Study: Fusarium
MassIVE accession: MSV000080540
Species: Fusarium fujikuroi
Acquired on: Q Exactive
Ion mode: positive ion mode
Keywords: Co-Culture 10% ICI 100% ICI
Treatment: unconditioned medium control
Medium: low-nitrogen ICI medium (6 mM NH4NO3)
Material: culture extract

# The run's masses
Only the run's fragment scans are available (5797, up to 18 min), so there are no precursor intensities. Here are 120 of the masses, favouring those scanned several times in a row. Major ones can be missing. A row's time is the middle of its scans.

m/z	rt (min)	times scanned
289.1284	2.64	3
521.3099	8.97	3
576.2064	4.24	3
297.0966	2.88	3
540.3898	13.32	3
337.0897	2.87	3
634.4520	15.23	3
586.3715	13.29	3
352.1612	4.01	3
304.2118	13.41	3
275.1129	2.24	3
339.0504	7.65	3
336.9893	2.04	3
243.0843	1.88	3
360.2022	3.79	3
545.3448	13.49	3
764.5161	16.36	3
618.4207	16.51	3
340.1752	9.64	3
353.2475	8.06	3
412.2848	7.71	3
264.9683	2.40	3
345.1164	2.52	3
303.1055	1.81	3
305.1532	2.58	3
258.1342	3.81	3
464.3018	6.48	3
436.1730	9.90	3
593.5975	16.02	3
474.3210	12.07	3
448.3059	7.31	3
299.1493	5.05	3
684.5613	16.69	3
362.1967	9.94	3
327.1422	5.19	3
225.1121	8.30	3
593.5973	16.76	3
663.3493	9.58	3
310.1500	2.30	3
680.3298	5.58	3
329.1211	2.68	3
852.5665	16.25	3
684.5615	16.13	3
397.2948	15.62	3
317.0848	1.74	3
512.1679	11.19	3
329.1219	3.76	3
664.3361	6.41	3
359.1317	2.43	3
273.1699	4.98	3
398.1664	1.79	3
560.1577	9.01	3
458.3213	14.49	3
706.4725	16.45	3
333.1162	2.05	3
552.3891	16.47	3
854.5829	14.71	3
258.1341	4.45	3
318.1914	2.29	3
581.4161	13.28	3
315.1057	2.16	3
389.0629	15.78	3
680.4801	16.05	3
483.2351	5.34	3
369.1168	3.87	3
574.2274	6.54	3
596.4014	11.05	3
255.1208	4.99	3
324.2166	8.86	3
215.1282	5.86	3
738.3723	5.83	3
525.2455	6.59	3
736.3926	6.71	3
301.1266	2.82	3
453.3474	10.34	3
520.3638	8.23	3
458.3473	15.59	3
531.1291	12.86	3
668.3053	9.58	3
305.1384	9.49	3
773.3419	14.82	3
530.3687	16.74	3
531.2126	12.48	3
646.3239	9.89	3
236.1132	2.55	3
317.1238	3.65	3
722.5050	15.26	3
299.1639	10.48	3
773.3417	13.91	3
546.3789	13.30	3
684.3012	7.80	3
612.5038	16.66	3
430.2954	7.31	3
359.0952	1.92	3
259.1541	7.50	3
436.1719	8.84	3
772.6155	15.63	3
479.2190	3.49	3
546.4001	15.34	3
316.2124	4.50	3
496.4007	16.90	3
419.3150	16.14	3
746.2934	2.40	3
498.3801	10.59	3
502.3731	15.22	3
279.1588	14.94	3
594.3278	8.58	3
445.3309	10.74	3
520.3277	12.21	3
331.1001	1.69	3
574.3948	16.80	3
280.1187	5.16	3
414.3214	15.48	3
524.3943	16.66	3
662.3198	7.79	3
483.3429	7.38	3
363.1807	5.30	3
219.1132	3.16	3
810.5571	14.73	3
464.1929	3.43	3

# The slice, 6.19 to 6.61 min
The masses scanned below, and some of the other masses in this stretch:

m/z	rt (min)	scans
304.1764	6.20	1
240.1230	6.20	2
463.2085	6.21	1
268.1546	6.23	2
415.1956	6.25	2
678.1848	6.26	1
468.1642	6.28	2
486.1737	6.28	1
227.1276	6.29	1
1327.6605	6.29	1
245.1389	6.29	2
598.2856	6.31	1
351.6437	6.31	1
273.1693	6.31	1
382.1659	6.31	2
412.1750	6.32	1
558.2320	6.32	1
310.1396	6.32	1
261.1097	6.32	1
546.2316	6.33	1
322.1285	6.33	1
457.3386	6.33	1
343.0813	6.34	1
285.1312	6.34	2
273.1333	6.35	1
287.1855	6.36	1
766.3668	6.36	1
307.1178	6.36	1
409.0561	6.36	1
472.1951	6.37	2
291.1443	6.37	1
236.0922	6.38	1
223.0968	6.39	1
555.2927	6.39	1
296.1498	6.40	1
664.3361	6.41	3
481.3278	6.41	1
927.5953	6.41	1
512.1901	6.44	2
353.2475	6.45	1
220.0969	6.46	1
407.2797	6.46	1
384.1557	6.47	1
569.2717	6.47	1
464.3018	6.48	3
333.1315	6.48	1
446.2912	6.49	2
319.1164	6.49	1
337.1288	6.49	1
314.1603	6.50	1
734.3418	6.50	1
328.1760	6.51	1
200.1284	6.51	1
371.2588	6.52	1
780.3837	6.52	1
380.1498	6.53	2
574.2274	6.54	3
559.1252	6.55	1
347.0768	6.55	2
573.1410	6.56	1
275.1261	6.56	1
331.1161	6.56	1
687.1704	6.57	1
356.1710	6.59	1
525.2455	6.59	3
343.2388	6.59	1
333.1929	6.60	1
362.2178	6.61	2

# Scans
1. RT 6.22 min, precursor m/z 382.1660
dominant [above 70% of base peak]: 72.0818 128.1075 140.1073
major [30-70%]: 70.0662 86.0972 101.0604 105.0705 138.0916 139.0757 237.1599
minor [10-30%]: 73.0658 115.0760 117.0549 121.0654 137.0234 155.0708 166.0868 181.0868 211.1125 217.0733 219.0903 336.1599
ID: Ranked ion formulas (unconfirmed): C22H24NO5+ 0.88; C19H28NO5S+ 0.10. Top candidate: [M+H]+ of C22H23NO5. Under C22H24NO5+: fragments: 140.1073 C8H14NO+, 128.1075 C7H14NO+, 72.0818 C4H10N+. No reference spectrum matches.

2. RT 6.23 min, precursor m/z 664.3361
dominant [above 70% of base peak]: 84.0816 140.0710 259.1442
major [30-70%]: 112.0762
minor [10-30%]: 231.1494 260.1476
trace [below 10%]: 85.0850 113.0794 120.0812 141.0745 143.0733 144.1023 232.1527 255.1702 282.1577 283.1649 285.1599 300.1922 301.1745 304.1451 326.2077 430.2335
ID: Small ions: 120.0812 C8H10N+, 84.0816 C5H10N+. No formula scored well. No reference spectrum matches.

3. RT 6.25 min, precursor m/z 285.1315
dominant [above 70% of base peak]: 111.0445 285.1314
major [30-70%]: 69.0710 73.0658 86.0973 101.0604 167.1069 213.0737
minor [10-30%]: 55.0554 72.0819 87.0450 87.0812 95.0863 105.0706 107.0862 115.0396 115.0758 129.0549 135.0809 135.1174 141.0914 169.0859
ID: Small ions: 105.0706 C8H9+, 101.0604 C5H9O2+, 86.0973 C5H12N+, 73.0658 C4H9O+, 69.0710 C5H9+. No formula scored well. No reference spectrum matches.

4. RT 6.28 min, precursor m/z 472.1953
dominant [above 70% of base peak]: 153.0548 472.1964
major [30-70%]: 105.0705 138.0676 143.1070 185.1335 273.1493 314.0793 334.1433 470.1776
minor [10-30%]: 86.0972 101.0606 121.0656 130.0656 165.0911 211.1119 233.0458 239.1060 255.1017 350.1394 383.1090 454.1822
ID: Small ions: 130.0656 C9H8N+, 121.0656 C8H9O+, 105.0705 C8H9+, 101.0606 C5H9O2+, 86.0972 C5H12N+. No formula scored well. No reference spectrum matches.

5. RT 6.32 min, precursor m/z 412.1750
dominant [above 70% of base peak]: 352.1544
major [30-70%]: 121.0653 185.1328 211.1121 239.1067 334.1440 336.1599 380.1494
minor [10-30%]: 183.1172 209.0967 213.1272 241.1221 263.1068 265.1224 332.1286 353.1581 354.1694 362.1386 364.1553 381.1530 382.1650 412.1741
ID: Reads as metal adduct ion. Estimated probability 0.59.

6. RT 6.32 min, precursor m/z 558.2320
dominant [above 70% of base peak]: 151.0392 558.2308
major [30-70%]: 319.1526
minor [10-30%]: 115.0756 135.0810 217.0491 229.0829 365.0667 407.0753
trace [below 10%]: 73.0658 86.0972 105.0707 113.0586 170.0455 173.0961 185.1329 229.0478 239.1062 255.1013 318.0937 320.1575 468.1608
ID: Small ions: 105.0707 C8H9+, 86.0972 C5H12N+, 73.0658 C4H9O+. No formula scored well. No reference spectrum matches.

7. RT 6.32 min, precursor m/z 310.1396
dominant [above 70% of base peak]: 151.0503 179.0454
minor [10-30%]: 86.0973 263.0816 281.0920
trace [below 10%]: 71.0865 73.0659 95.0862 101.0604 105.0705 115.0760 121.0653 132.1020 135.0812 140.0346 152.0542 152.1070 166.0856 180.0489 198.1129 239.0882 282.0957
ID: Fragment formulas: 179.0454 C8H7N2O3+, 151.0503 C7H7N2O2+, 86.0973 C5H12N+. Ion C14H20N3O5+, likely [M+H]+ of C14H19N3O5; structure open. Estimated probability 0.98.

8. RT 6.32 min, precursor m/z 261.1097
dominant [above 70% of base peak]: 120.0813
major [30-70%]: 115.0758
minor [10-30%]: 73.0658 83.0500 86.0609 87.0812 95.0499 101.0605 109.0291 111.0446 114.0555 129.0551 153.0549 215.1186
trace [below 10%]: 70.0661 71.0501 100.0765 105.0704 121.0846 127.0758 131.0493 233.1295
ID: Small ions: 120.0813 C8H10N+, 101.0605 C5H9O2+, 95.0499 C6H7O+, 86.0609 C4H8NO+, 73.0658 C4H9O+. No formula scored well. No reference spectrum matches.

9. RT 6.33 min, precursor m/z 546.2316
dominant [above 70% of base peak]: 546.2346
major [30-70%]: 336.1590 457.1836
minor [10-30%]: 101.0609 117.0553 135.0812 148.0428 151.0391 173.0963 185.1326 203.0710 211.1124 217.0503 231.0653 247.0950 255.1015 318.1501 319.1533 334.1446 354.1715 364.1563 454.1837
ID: Peaks explained: 336.1590 C21H22NO3+, 334.1446 C21H20NO3+, 319.1533 C18H23O5+, 185.1326 C14H17+, 173.0963 C12H13O+, 151.0391 C8H7O3+. Ion formula probably C28H36NO10+. Estimated probability 0.65.

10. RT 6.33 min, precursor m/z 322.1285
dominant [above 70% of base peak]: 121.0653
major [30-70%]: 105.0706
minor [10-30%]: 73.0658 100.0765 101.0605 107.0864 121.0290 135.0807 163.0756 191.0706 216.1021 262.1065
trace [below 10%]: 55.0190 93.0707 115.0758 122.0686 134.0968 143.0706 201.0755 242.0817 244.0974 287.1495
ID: Ranked ion formulas (unconfirmed): C16H20NO6+ 0.79. Under C16H20NO6+: peaks explained: 163.0756 C10H11O2+, 121.0653 C8H9O+, 105.0706 C8H9+. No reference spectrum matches.

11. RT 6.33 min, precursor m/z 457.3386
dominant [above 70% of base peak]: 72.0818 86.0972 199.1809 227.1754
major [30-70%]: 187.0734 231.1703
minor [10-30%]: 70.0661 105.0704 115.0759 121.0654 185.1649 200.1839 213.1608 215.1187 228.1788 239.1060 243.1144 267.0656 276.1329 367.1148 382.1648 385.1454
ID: Ion C23H45N4O5+, likely [M+H]+ of C23H44N4O5; structure open. Estimated probability 0.91.

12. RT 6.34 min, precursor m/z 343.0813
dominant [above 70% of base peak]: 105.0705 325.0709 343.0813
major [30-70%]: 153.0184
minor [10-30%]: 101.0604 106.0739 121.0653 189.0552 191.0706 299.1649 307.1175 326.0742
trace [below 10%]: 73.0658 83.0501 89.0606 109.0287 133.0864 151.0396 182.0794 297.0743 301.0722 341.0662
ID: Fragments: 325.0709 C18H13O6+, 191.0706 C11H11O3+, 153.0184 C7H5O4+, 105.0705 C8H9+. Level 4: C18H15O7+.

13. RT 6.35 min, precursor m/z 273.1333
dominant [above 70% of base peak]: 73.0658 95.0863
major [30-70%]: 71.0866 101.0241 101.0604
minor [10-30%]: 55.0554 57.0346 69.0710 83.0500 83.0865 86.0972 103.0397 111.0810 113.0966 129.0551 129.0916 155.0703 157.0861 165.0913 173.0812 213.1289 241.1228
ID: Neutral losses: C6H10O5 to 111.0810. Small ions: 101.0604 C5H9O2+, 101.0241 C4H5O3+, 95.0863 C7H11+, 73.0658 C4H9O+, 71.0866 C5H11+. No formula scored well. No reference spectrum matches.

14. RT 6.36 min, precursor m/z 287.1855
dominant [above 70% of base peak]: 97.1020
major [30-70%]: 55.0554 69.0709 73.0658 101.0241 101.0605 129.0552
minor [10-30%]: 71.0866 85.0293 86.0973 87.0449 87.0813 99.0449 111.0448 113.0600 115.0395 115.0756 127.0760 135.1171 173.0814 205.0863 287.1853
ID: Small ions: 101.0605 C5H9O2+, 97.1020 C7H13+, 73.0658 C4H9O+, 69.0709 C5H9+, 55.0554 C4H7+. No formula scored well. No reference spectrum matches.

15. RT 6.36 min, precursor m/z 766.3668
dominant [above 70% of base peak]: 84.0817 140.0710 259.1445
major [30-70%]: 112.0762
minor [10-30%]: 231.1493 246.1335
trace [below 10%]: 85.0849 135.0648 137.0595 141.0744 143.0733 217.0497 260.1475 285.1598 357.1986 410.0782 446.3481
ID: Small ions: 112.0762 C6H10NO+, 84.0817 C5H10N+. No formula scored well. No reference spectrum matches.

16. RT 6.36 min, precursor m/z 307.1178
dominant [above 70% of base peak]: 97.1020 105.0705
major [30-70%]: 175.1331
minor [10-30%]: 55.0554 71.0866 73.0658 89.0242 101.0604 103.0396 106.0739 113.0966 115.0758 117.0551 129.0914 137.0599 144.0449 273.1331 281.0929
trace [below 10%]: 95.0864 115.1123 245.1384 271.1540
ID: Fragment formulas: 115.0758 C6H11O2+, 105.0705 C8H9+, 97.1020 C7H13+, 71.0866 C5H11+. Ion formula probably C16H19O6+. Estimated probability 0.65.

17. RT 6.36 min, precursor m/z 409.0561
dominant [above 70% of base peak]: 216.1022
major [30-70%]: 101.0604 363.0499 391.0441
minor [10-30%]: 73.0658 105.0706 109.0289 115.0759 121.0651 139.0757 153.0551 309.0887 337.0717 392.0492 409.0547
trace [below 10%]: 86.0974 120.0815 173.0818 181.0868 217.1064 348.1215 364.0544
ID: Ion formula probably C21H13O9+. This scan alone may not settle the call.

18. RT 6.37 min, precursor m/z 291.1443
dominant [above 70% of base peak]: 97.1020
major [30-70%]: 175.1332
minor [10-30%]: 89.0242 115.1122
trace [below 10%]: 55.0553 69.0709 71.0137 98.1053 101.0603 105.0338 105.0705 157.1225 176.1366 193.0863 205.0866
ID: Neutral losses: C6H8O6 to 115.1122. Ion C13H23O7+, likely [M+H]+ of C13H22O7; structure open. Estimated probability 0.78.

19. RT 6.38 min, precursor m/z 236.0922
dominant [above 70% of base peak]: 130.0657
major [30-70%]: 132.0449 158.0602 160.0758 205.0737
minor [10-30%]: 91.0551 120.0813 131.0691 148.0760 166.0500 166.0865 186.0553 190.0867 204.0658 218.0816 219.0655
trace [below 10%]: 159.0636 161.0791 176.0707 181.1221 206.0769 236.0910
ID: Peaks explained: 160.0758 C10H10NO+, 158.0602 C10H8NO+, 130.0657 C9H8N+. Ion C12H14NO4+, likely [M+H]+ of C12H13NO4; structure open. Estimated probability 0.99.

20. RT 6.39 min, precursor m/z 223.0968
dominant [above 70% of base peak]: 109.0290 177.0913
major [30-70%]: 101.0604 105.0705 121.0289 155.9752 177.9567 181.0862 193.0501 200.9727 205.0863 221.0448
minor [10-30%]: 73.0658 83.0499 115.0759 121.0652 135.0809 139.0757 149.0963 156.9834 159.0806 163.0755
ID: Fragments: 193.0501 C10H9O4+, 181.0862 C10H13O3+, 177.0913 C11H13O2+, 121.0289 C7H5O2+, 109.0290 C6H5O2+, 105.0705 C8H9+. Ion C12H15O4+, likely [M+H]+ of C12H14O4; structure open. Estimated probability 0.95.

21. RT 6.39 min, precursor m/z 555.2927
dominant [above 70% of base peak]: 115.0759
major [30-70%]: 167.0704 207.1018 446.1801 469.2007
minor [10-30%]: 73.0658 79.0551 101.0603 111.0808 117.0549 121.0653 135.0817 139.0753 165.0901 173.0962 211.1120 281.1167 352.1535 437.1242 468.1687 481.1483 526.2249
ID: Small ions: 135.0817 C9H11O+, 117.0549 C5H9O3+, 101.0603 C5H9O2+, 79.0551 C6H7+, 73.0658 C4H9O+. No formula scored well. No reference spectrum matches.

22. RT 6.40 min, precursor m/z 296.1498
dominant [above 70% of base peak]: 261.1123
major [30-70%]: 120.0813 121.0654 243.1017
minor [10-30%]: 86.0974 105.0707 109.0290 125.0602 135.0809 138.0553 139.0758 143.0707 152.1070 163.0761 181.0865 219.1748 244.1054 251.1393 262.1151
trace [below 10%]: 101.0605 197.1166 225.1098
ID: Assigned product ions: 261.1123 C15H17O4+, 243.1017 C15H15O3+, 121.0654 C8H9O+. Ion formula probably C15H22NO5+. Estimated probability 0.84.

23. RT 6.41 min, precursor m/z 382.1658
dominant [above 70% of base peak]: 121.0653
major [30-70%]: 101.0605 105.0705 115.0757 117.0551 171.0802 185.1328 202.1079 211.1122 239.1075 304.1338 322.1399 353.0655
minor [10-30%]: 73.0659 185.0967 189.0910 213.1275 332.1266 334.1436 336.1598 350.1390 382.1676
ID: Small ions: 117.0551 C5H9O3+, 105.0705 C8H9+, 101.0605 C5H9O2+, 73.0659 C4H9O+. No formula scored well. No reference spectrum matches.

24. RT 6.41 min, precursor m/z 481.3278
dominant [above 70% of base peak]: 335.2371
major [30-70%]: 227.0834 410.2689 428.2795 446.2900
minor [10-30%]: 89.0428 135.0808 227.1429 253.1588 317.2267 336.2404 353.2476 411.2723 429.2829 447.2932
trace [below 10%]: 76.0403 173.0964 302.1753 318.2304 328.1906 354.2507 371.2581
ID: Assigned ions: 428.2795 C26H38NO4+, 335.2371 C24H31O+. Ion C26H45N2O6+, likely [M+NH4]+ of C26H41NO6; structure open. Estimated probability 0.99.
Candidates for C26H41NO6 [M+NH4]+, with the chance of each:
- 7-oxo-glycodeoxycholate, CC(CCC(=O)NCC(=O)O)C1CCC2C3C(=O)CC4CC(O)CCC4(C)C3CC(O)C12C (0.60)
- not listed (0.40)

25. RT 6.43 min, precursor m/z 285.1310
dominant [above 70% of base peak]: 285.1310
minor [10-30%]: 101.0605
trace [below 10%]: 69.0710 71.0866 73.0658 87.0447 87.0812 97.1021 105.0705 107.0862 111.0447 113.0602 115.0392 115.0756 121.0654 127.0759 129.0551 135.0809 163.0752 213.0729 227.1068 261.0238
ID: Small ions: 101.0605 C5H9O2+, 97.1021 C7H13+, 87.0812 C5H11O+, 73.0658 C4H9O+, 69.0710 C5H9+. No formula scored well. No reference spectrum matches.

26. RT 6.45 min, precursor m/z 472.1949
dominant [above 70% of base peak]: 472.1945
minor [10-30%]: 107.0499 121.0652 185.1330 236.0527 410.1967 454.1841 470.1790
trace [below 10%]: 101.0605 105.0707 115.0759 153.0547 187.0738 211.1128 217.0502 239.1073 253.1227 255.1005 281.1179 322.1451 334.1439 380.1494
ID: Ranked ion formulas (unconfirmed): C23H31NNaO8+ 0.54. Top candidate: [M+Na]+ of C23H31NO8. Under C23H31NNaO8+: fragments: 454.1841 C23H29NNaO7+, 410.1967 C22H29NNaO5+, 236.0527 C9H11NNaO5+, 185.1330 C14H17+, 121.0652 C8H9O+, 107.0499 C7H7O+. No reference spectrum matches.

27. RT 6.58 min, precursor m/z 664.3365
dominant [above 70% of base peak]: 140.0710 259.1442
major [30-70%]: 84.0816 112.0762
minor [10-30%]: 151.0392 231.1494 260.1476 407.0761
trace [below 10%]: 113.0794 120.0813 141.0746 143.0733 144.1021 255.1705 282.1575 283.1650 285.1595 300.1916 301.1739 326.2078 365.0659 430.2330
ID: Small ions: 120.0813 C8H10N+, 84.0816 C5H10N+. No formula scored well. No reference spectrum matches.

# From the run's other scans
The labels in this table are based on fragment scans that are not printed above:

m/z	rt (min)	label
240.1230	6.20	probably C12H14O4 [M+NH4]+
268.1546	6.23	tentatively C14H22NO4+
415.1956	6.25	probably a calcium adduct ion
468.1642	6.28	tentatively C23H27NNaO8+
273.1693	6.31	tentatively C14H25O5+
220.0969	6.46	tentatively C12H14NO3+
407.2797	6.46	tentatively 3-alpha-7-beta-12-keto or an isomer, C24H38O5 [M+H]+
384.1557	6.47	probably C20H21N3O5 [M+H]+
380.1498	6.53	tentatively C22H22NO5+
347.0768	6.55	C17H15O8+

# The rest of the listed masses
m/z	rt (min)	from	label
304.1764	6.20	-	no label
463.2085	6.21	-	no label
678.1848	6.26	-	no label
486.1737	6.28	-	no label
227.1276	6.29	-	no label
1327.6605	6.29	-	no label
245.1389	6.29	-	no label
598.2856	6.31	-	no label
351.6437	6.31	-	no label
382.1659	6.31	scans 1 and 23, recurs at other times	no label (perhaps background, or a peak's tail)
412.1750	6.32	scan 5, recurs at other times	probably a metal adduct ion (perhaps background, or a peak's tail)
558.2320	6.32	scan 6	no label
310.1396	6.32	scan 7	probably C14H19N3O5 [M+H]+
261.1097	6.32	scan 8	no label
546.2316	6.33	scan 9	tentatively C28H36NO10+
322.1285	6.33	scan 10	no label
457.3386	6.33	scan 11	probably C23H44N4O5 [M+H]+
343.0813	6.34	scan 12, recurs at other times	C18H15O7+ (perhaps background, or a peak's tail)
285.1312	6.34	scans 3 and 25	no label
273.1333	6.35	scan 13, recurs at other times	no label (perhaps background, or a peak's tail)
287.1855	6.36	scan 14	no label
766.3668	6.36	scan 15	no label
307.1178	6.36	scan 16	tentatively C16H19O6+
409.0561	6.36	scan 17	tentatively C21H13O9+
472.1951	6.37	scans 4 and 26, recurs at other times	no label (perhaps background, or a peak's tail)
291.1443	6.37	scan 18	probably C13H22O7 [M+H]+
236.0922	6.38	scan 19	probably C12H13NO4 [M+H]+
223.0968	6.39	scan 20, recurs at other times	probably C12H14O4 [M+H]+ (perhaps background, or a peak's tail)
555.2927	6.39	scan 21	no label
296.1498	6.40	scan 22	tentatively C15H22NO5+
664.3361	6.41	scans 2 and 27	no label
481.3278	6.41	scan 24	probably C26H41NO6 [M+NH4]+
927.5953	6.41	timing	probably [2M+H]+ of the molecule that gives 481.3278 (C26H41NO6)
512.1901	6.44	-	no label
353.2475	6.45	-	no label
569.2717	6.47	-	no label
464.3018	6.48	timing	probably [M+H]+ of the molecule that gives 481.3278 (C26H41NO6)
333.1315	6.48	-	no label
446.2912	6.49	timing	probably [M+H-H2O]+ of the molecule that gives 481.3278 (C26H41NO6)
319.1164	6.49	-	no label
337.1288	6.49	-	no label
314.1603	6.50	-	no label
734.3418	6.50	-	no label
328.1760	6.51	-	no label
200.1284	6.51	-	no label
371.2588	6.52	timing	probably [M+H-2H2O]+ of the molecule that gives 407.2797 (tentatively 3-alpha-7-beta-12-keto or an isomer)
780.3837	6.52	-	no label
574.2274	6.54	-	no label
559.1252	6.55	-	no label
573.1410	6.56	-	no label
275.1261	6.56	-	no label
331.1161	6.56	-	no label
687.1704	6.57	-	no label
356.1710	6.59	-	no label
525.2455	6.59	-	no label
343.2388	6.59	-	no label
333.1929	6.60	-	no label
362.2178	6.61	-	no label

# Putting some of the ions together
- At 6.41 min, 4 masses probably come from one molecule, C26H41NO6: 481.3278 [M+NH4]+, 464.3018 [M+H]+, 446.2912 [M+H-H2O]+ and 927.5953 [2M+H]+.
- At 6.46 min, 2 masses probably come from one molecule, tentatively 3-alpha-7-beta-12-keto or an isomer (C24H38O5): 407.2797 [M+H]+ and 371.2588 [M+H-2H2O]+.